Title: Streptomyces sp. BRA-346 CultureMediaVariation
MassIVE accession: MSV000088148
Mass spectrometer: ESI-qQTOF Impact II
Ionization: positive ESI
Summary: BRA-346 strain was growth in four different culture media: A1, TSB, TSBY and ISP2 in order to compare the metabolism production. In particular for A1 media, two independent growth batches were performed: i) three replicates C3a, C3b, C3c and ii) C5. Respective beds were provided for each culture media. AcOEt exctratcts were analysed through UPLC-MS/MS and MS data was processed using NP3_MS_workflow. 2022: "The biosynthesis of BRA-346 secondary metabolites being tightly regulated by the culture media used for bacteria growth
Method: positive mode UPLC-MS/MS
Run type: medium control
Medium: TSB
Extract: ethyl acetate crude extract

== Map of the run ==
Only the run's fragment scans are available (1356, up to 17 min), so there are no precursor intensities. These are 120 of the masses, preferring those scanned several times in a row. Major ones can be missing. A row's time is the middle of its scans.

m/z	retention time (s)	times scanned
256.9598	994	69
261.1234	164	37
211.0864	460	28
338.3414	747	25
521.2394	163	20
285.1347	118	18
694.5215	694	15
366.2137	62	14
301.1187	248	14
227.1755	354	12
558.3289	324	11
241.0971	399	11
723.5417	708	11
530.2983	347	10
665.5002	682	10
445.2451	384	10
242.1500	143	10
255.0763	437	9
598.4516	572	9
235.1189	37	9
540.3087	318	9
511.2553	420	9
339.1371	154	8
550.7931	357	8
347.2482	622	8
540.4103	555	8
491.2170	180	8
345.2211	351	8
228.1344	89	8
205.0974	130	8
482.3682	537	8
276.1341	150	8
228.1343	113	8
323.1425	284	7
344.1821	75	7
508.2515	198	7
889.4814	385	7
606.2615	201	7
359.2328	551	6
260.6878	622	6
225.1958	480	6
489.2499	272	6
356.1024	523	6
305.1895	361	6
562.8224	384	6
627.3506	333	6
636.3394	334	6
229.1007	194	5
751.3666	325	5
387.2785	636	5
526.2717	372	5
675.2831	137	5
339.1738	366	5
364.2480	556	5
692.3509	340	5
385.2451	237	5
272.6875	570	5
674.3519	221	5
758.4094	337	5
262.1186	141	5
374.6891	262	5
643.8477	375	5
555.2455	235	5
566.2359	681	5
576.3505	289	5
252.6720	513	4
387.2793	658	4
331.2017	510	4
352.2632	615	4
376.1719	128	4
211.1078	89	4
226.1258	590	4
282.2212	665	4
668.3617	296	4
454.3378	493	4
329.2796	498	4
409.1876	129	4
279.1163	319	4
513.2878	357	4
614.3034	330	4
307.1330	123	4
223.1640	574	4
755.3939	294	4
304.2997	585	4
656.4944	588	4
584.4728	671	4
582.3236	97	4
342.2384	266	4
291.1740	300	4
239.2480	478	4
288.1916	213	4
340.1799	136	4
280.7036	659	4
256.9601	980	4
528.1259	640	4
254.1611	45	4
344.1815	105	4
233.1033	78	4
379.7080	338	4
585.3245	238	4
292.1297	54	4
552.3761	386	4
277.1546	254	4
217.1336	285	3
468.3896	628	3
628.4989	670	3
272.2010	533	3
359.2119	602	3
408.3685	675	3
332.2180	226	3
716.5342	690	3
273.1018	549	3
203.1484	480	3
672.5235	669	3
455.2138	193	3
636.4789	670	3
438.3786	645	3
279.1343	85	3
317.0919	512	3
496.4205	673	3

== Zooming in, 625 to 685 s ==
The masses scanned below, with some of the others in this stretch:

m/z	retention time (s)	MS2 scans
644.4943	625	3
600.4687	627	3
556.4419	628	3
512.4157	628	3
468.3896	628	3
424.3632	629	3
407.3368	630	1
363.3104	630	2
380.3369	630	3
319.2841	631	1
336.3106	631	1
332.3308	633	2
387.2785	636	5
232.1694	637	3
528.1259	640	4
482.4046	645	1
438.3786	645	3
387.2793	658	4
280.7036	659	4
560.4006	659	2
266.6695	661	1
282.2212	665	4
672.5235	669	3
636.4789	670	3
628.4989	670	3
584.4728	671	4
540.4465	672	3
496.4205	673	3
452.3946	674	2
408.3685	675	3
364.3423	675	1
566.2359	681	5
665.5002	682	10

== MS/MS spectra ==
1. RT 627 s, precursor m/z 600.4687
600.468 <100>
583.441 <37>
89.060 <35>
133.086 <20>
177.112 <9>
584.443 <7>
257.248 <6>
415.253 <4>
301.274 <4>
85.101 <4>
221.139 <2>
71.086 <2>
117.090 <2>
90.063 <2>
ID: Tentatively Polidocanol, CCCCCCCCCCCCOCCOCCOCCOCCOCCOCCOCCOCCOCCO or a related isomer (C30H62O10, [M+NH4]+). Estimated probability 0.55. Likely class: Organooxygen compounds.
Fragment ions:
  600.468 C30H66NO10+ (precursor)
  583.441 C30H63O10+ (NH3 lost)
  415.253 C18H39O10+
  301.274 C18H37O3+
  257.248 C16H33O2+
  221.139 C10H21O5+
  177.112 C8H17O4+
  133.086 C6H13O3+
  89.060 C4H9O2+
  85.101 C6H13+
  71.086 C5H11+

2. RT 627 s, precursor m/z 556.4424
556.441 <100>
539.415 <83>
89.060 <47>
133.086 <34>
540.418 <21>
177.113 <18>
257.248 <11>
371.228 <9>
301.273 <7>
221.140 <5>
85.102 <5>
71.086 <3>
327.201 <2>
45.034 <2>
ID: Tentatively Octaethylene glycol monododecyl ether, CCCCCCCCCCCCOCCOCCOCCOCCOCCOCCOCCOCCO or a related isomer (C28H58O9, [M+NH4]+). Estimated probability 0.64. Likely class: Organooxygen compounds.
Fragment ions:
  556.441 C28H62NO9+ (precursor)
  539.415 C28H59O9+ (NH3 lost)
  371.228 C16H35O9+
  301.273 C18H37O3+
  257.248 C16H33O2+
  177.113 C8H17O4+
  133.086 C6H13O3+
  89.060 C4H9O2+
  85.102 C6H13+

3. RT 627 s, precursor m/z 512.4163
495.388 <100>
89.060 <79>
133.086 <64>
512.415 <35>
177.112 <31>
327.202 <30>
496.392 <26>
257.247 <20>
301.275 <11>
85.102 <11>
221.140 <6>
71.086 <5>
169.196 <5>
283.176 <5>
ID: Tentatively Dodecylheptaglycol, CCCCCCCCCCCCOCCOCCOCCOCCOCCOCCOCCO or a related isomer (C26H54O8, [M+NH4]+). Estimated probability 0.69. Likely class: Organooxygen compounds.
Fragment ions:
  512.415 C26H58NO8+ (precursor)
  495.388 C26H55O8+ (NH3 lost)
  327.202 C14H31O8+
  283.176 C12H27O7+
  257.247 C16H33O2+
  177.112 C8H17O4+
  169.196 C12H25+
  133.086 C6H13O3+
  89.060 C4H9O2+
  85.102 C6H13+
  71.086 C5H11+

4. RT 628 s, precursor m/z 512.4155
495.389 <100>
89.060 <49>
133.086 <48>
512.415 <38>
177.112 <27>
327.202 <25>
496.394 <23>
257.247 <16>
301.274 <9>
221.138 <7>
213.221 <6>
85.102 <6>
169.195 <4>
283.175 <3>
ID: Tentatively Dodecylheptaglycol, CCCCCCCCCCCCOCCOCCOCCOCCOCCOCCOCCO or a related isomer (C26H54O8, [M+NH4]+). Estimated probability 0.69.
Fragment ions:
  512.415 C26H58NO8+ (precursor)
  495.389 C26H55O8+ (NH3 lost)
  327.202 C14H31O8+
  257.247 C16H33O2+
  221.138 C10H21O5+
  213.221 C14H29O+
  177.112 C8H17O4+
  133.086 C6H13O3+
  89.060 C4H9O2+
  85.102 C6H13+

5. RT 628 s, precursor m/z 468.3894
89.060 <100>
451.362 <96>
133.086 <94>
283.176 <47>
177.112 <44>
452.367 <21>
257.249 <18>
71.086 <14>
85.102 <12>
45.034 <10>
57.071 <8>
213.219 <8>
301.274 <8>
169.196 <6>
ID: Tentatively Hexaethylene glycol monododecyl ether, CCCCCCCCCCCCOCCOCCOCCOCCOCCOCCO or a related isomer (C24H50O7, [M+NH4]+). Estimated probability 0.69. Likely class: Organooxygen compounds.
Fragment ions:
  451.362 C24H51O7+ (NH3 lost)
  283.176 C12H27O7+
  169.196 C12H25+
  85.102 C6H13+
  71.086 C5H11+
  57.071 C4H9+
  45.034 C2H5O+

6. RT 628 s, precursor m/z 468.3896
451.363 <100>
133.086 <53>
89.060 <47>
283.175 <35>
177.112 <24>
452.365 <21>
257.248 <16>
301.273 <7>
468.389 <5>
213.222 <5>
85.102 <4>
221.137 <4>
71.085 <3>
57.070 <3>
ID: Likely Hexaethylene glycol monododecyl ether, CCCCCCCCCCCCOCCOCCOCCOCCOCCOCCO or a close isomer (C24H50O7, [M+NH4]+). Estimated probability 0.70. Likely class: Organooxygen compounds.
Fragment ions:
  468.389 C24H54NO7+ (precursor)
  451.363 C24H51O7+ (NH3 lost)
  283.175 C12H27O7+
  257.248 C16H33O2+
  213.222 C14H29O+
  85.102 C6H13+

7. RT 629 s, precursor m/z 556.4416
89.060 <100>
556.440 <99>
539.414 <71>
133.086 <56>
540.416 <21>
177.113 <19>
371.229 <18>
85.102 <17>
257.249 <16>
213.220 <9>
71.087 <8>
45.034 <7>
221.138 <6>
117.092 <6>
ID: Tentatively Octaethylene glycol monododecyl ether, CCCCCCCCCCCCOCCOCCOCCOCCOCCOCCOCCOCCO or a related isomer (C28H58O9, [M+NH4]+). Estimated probability 0.56. Likely class: Organooxygen compounds.
Fragment ions:
  556.440 C28H62NO9+ (precursor)
  539.414 C28H59O9+ (NH3 lost)
  371.229 C16H35O9+
  257.249 C16H33O2+
  221.138 C10H21O5+
  177.113 C8H17O4+
  133.086 C6H13O3+
  117.092 C6H13O2+
  89.060 C4H9O2+
  85.102 C6H13+
  45.034 C2H5O+

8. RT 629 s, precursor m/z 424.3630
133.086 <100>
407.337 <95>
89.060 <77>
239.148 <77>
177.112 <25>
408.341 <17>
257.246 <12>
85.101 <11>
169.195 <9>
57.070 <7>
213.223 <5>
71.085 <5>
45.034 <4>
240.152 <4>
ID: Likely Laureth-5, CCCCCCCCCCCCOCCOCCOCCOCCOCCO or a close isomer (C22H46O6, [M+NH4]+). Estimated probability 0.80. Likely class: Organooxygen compounds.
Fragment ions:
  407.337 C22H47O6+ (NH3 lost)
  239.148 C10H23O6+
  169.195 C12H25+
  85.101 C6H13+
  71.085 C5H11+
  57.070 C4H9+
  45.034 C2H5O+

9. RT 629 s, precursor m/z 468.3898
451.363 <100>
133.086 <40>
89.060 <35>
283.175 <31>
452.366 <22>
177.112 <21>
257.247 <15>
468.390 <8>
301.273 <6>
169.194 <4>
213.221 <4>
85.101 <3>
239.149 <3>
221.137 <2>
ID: Likely Hexaethylene glycol monododecyl ether, CCCCCCCCCCCCOCCOCCOCCOCCOCCOCCO or a close isomer (C24H50O7, [M+NH4]+). Estimated probability 0.70. Likely class: Organooxygen compounds.
Fragment ions:
  468.390 C24H54NO7+ (precursor)
  451.363 C24H51O7+ (NH3 lost)
  283.175 C12H27O7+
  257.247 C16H33O2+
  213.221 C14H29O+

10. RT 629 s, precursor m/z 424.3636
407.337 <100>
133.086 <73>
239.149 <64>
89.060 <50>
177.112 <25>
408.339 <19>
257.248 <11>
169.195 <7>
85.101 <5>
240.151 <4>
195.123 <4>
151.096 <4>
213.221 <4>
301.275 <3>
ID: Likely Laureth-5, CCCCCCCCCCCCOCCOCCOCCOCCOCCO or a close isomer (C22H46O6, [M+NH4]+). Estimated probability 0.80.
Fragment ions:
  407.337 C22H47O6+ (NH3 lost)
  239.149 C10H23O6+
  213.221 C14H29O+
  195.123 C8H19O5+
  169.195 C12H25+
  151.096 C6H15O4+
  85.101 C6H13+

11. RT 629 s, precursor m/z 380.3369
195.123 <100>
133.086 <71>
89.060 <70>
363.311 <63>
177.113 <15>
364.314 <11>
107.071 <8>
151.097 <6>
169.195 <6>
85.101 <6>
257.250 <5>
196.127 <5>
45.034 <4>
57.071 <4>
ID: Likely 3,6,9,12-Tetraoxatetracosan-1-ol, CCCCCCCCCCCCOCCOCCOCCOCCO or a close isomer (C20H42O5, [M+NH4]+). Estimated probability 0.82. Likely class: Organooxygen compounds.
Fragment ions:
  363.311 C20H43O5+ (NH3 lost)
  195.123 C8H19O5+
  169.195 C12H25+
  151.097 C6H15O4+
  107.071 C4H11O3+
  85.101 C6H13+
  45.034 C2H5O+

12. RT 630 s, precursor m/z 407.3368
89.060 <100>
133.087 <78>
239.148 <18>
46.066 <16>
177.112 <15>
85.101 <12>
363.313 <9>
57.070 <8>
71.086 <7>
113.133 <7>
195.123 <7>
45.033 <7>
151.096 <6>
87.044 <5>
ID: Appears at about the same time as scan 8, and the two masses fit one molecule, C22H46O6, as [M+NH4]+ there and [M+H]+ here. Laureth-5, C22H46O6, [M+H]+, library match (level 2). SMILES CCCCCCCCCCCCOCCOCCOCCOCCOCCO Chain, branch and double-bond positions are not determined.
Fragment ions:
  239.148 C10H23O6+
  195.123 C8H19O5+
  151.096 C6H15O4+
  113.133 C8H17+
  85.101 C6H13+
  71.086 C5H11+
  57.070 C4H9+
  45.033 C2H5O+

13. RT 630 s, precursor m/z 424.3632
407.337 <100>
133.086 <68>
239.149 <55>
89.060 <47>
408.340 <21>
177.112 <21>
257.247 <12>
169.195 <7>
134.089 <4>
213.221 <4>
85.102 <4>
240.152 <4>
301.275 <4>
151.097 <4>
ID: Likely Laureth-5, CCCCCCCCCCCCOCCOCCOCCOCCOCCO or a close isomer (C22H46O6, [M+NH4]+). Estimated probability 0.80. Likely class: Organooxygen compounds.
Fragment ions:
  407.337 C22H47O6+ (NH3 lost)
  239.149 C10H23O6+
  213.221 C14H29O+
  169.195 C12H25+
  85.102 C6H13+

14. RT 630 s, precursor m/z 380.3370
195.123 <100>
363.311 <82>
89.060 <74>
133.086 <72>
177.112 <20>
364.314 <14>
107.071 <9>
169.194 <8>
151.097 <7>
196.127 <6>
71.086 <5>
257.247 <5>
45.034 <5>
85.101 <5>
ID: Likely 3,6,9,12-Tetraoxatetracosan-1-ol, CCCCCCCCCCCCOCCOCCOCCOCCO or a close isomer (C20H42O5, [M+NH4]+). Estimated probability 0.81. Likely class: Organooxygen compounds.
Fragment ions:
  363.311 C20H43O5+ (NH3 lost)
  195.123 C8H19O5+
  151.097 C6H15O4+
  107.071 C4H11O3+
  85.101 C6H13+
  71.086 C5H11+
  45.034 C2H5O+

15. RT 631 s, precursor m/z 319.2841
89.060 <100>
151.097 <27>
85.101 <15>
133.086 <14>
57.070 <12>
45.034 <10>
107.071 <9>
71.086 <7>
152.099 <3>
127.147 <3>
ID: [M+H]+, C18H38O4, CCCCCCCCCCCCOCCOCCOCCO, Triethylene Glycol Monododecyl Ether [level 2] Branching and double-bond position are not determined by this spectrum.
Fragment ions:
  151.097 C6H15O4+
  107.071 C4H11O3+
  85.101 C6H13+
  71.086 C5H11+
  57.070 C4H9+

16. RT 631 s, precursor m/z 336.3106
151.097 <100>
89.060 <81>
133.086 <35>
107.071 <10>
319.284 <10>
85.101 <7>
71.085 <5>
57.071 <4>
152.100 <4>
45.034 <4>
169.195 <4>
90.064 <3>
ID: Appears at about the same time as scan 15, and the two masses fit one molecule, C18H38O4, as [M+H]+ there and [M+NH4]+ here. Likely Triethylene Glycol Monododecyl Ether, CCCCCCCCCCCCOCCOCCOCCO or a close isomer (C18H38O4, [M+NH4]+). Estimated probability 0.72.
Fragment ions:
  319.284 C18H39O4+ (NH3 lost)
  151.097 C6H15O4+
  107.071 C4H11O3+
  85.101 C6H13+
  71.085 C5H11+
  57.071 C4H9+

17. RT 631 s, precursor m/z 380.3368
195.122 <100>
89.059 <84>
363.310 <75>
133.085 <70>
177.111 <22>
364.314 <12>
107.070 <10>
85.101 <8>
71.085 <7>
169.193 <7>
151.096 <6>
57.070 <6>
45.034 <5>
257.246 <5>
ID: Likely 3,6,9,12-Tetraoxatetracosan-1-ol, CCCCCCCCCCCCOCCOCCOCCOCCO or a close isomer (C20H42O5, [M+NH4]+). Estimated probability 0.82. Likely class: Organooxygen compounds.
Fragment ions:
  363.310 C20H43O5+ (NH3 lost)
  195.122 C8H19O5+
  151.096 C6H15O4+
  107.070 C4H11O3+
  85.101 C6H13+
  71.085 C5H11+
  57.070 C4H9+
  45.034 C2H5O+

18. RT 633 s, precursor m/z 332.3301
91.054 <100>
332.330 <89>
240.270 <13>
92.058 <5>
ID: Tentatively Benzyl-dimethyl-tetradecylammonium, CCCCCCCCCCCCCC[N+](C)(C)Cc1ccccc1 or a related isomer (C23H42N, [M]+). Estimated probability 0.58. Likely class: Benzene and substituted derivatives.
Fragment ions:
  332.330 C23H42N+ (precursor)
  240.270 C16H34N+ (C7H8 lost)
  91.054 C7H7+

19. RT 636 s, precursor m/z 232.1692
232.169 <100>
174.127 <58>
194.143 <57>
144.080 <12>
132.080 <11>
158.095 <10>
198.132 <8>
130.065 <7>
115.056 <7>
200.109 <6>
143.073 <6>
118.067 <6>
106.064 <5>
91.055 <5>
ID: Tentative composition C15H22NO+. The call may need more than this one scan.

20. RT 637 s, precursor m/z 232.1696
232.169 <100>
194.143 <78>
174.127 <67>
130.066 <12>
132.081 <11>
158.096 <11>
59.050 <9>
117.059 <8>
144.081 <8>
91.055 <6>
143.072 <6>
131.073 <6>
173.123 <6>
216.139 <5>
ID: Tentative composition C15H22NO+. The call may need more than this one scan. Estimated probability 0.84.
Fragment ions:
  232.169 C15H22NO+ (precursor)
  216.139 C14H18NO+ (CH4 lost)
  174.127 C12H16N+ (C3H6O lost)
  158.096 C11H12N+ (C4H10O lost)
  144.081 C10H10N+ (C5H12O lost)
  132.081 C9H10N+
  130.066 C9H8N+
  59.050 C3H7O+

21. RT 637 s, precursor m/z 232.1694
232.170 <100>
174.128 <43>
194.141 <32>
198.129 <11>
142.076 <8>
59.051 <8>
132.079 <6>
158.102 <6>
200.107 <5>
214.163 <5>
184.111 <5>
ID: Tentative composition C15H22NO+. The call may need more than this one scan.

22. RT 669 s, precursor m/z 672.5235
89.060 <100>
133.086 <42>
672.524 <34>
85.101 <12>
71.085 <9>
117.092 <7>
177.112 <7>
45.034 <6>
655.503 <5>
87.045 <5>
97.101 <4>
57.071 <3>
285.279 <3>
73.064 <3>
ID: Tentatively CCCCCCCCCCCCCCOCCOCCOCCOCCOCCOCCOCCOCCOCCOCCO or a related isomer (C34H70O11, [M+NH4]+). Estimated probability 0.59. Likely class: Organooxygen compounds.
Fragment ions:
  672.524 C34H74NO11+ (precursor)
  177.112 C8H17O4+
  133.086 C6H13O3+
  117.092 C6H13O2+
  89.060 C4H9O2+
  87.045 C4H7O2+
  85.101 C6H13+
  71.085 C5H11+
  45.034 C2H5O+

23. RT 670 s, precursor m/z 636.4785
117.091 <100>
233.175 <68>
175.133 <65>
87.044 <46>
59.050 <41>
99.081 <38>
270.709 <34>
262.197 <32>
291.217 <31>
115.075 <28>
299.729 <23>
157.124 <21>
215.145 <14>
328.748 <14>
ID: Fragments with one fitting formula: 117.091 C6H13O2+, 115.075 C6H11O2+, 99.081 C6H11O+, 87.044 C4H7O2+, 59.050 C3H7O+. No formula scored well. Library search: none.

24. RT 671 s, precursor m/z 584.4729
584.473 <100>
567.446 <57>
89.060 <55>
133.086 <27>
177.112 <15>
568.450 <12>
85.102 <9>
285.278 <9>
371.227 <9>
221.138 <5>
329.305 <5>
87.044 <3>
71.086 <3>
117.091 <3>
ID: Tentatively CCCCCCCCCCCCCCOCCOCCOCCOCCOCCOCCOCCOCCO or a related isomer (C30H62O9, [M+NH4]+). Estimated probability 0.62. Likely class: Organooxygen compounds.
Fragment ions:
  584.473 C30H66NO9+ (precursor)
  567.446 C30H63O9+ (NH3 lost)
  371.227 C16H35O9+
  285.278 C18H37O2+
  221.138 C10H21O5+
  177.112 C8H17O4+
  133.086 C6H13O3+
  117.091 C6H13O2+
  89.060 C4H9O2+
  87.044 C4H7O2+
  85.102 C6H13+
  71.086 C5H11+

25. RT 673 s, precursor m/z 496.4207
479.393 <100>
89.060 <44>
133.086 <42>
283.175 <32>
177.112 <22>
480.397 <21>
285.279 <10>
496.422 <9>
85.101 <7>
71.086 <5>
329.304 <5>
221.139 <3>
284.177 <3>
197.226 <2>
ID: Tentatively 3,6,9,12,15,18-Hexaoxadotriacontan-1-ol, CCCCCCCCCCCCCCOCCOCCOCCOCCOCCOCCO or a related isomer (C26H54O7, [M+NH4]+). Estimated probability 0.67. Likely class: Organooxygen compounds.
Fragment ions:
  496.422 C26H58NO7+ (precursor)
  479.393 C26H55O7+ (NH3 lost)
  283.175 C12H27O7+
  85.101 C6H13+
  71.086 C5H11+

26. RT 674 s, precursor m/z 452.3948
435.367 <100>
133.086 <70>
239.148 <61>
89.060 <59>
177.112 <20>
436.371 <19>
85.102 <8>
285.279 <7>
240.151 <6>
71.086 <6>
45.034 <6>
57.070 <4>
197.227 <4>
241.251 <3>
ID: Tentatively CCCCCCCCCCCCCCOCCOCCOCCOCCOCCO or a related isomer (C24H50O6, [M+NH4]+). Estimated probability 0.53.
Fragment ions:
  435.367 C24H51O6+ (NH3 lost)
  239.148 C10H23O6+
  197.227 C14H29+
  85.102 C6H13+
  71.086 C5H11+
  57.070 C4H9+
  45.034 C2H5O+

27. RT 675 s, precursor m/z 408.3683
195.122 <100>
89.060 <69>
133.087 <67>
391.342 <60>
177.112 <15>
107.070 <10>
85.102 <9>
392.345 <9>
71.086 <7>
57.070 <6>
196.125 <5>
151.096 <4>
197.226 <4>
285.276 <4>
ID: Tentatively 2-[2-[2-(2-tetradecoxyethoxy)ethoxy]ethoxy]ethanol, CCCCCCCCCCCCCCOCCOCCOCCOCCO or a related isomer (C22H46O5, [M+NH4]+). Estimated probability 0.68. Likely class: Organooxygen compounds.
Fragment ions:
  391.342 C22H47O5+ (NH3 lost)
  195.122 C8H19O5+
  151.096 C6H15O4+
  107.070 C4H11O3+
  85.102 C6H13+
  71.086 C5H11+
  57.070 C4H9+

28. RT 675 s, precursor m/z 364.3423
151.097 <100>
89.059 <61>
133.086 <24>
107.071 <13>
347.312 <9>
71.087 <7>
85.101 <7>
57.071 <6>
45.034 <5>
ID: Tentatively 2-[2-(2-tetradecoxyethoxy)ethoxy]ethanol, CCCCCCCCCCCCCCOCCOCCOCCO or a related isomer (C20H42O4, [M+NH4]+). Estimated probability 0.60. Likely class: Organooxygen compounds.
Fragment ions:
  151.097 C6H15O4+
  107.071 C4H11O3+
  85.101 C6H13+
  45.034 C2H5O+

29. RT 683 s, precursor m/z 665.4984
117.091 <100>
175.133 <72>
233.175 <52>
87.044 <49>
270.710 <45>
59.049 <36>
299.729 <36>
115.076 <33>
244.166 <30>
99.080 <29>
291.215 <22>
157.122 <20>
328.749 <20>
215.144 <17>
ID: Fragments with one fitting formula: 117.091 C6H13O2+, 115.076 C6H11O2+, 99.080 C6H11O+, 87.044 C4H7O2+, 59.049 C3H7O+. No formula scored well. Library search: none.

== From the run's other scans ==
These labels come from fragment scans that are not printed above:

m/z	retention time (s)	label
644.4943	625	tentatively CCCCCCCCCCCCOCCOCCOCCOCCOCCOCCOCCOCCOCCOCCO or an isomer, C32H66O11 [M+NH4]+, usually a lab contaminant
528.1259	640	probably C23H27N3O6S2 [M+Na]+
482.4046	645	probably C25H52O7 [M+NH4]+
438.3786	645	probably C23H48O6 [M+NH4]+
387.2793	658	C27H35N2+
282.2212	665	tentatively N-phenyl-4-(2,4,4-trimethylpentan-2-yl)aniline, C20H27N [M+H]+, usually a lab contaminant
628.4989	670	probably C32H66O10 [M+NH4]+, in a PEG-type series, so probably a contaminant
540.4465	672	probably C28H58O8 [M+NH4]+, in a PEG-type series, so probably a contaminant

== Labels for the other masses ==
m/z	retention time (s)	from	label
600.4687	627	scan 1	tentatively Polidocanol or an isomer, C30H62O10 [M+NH4]+, usually a lab contaminant
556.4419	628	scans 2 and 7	tentatively Octaethylene glycol monododecyl ether or an isomer, C28H58O9 [M+NH4]+, usually a lab contaminant
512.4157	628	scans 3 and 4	tentatively Dodecylheptaglycol or an isomer, C26H54O8 [M+NH4]+, usually a lab contaminant
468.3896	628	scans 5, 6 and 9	likely Hexaethylene glycol monododecyl ether or an isomer, C24H50O7 [M+NH4]+, usually a lab contaminant
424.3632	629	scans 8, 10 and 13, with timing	probably [M+NH4]+ of the molecule that gives 407.3368 (putatively Laureth-5 or an isomer), usually a lab contaminant
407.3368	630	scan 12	putatively Laureth-5 or an isomer, C22H46O6 [M+H]+, usually a lab contaminant
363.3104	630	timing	probably [M+H]+ of the molecule that gives 380.3369 (likely 3,6,9,12-Tetraoxatetracosan-1-ol or an isomer), usually a lab contaminant
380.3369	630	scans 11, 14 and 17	likely 3,6,9,12-Tetraoxatetracosan-1-ol or an isomer, C20H42O5 [M+NH4]+, usually a lab contaminant
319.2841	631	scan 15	putatively Triethylene Glycol Monododecyl Ether or an isomer, C18H38O4 [M+H]+, usually a lab contaminant
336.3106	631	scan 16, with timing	probably [M+NH4]+ of the molecule that gives 319.2841 (putatively Triethylene Glycol Monododecyl Ether or an isomer), usually a lab contaminant
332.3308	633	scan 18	tentatively Benzyl-dimethyl-tetradecylammonium or an isomer, C23H42N [M]+, usually a lab contaminant
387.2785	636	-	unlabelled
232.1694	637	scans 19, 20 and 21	tentatively C15H22NO+
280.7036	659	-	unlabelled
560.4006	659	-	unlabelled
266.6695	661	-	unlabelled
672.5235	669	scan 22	tentatively CCCCCCCCCCCCCCOCCOCCOCCOCCOCCOCCOCCOCCOCCOCCO or an isomer, C34H70O11 [M+NH4]+, usually a lab contaminant
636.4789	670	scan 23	unlabelled
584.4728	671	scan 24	tentatively CCCCCCCCCCCCCCOCCOCCOCCOCCOCCOCCOCCOCCO or an isomer, C30H62O9 [M+NH4]+, usually a lab contaminant
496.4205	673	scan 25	tentatively 3,6,9,12,15,18-Hexaoxadotriacontan-1-ol or an isomer, C26H54O7 [M+NH4]+, usually a lab contaminant
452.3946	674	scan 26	tentatively CCCCCCCCCCCCCCOCCOCCOCCOCCOCCO or an isomer, C24H50O6 [M+NH4]+, usually a lab contaminant
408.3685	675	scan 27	tentatively 2-[2-[2-(2-tetradecoxyethoxy)ethoxy]ethoxy]ethanol or an isomer, C22H46O5 [M+NH4]+, usually a lab contaminant
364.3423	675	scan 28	tentatively 2-[2-(2-tetradecoxyethoxy)ethoxy]ethanol or an isomer, C20H42O4 [M+NH4]+, usually a lab contaminant
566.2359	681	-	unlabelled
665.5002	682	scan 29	unlabelled

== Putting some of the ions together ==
- At 630 s, 2 masses probably come from one molecule, putatively Laureth-5 or an isomer (C22H46O6), usually a lab contaminant: 407.3368 [M+H]+ and 424.3632 [M+NH4]+.
- At 630 s, 2 masses probably come from one molecule, likely 3,6,9,12-Tetraoxatetracosan-1-ol or an isomer (C20H42O5), usually a lab contaminant: 380.3369 [M+NH4]+ and 363.3104 [M+H]+.
- At 631 s, 2 masses probably come from one molecule, putatively Triethylene Glycol Monododecyl Ether or an isomer (C18H38O4), usually a lab contaminant: 319.2841 [M+H]+ and 336.3106 [M+NH4]+.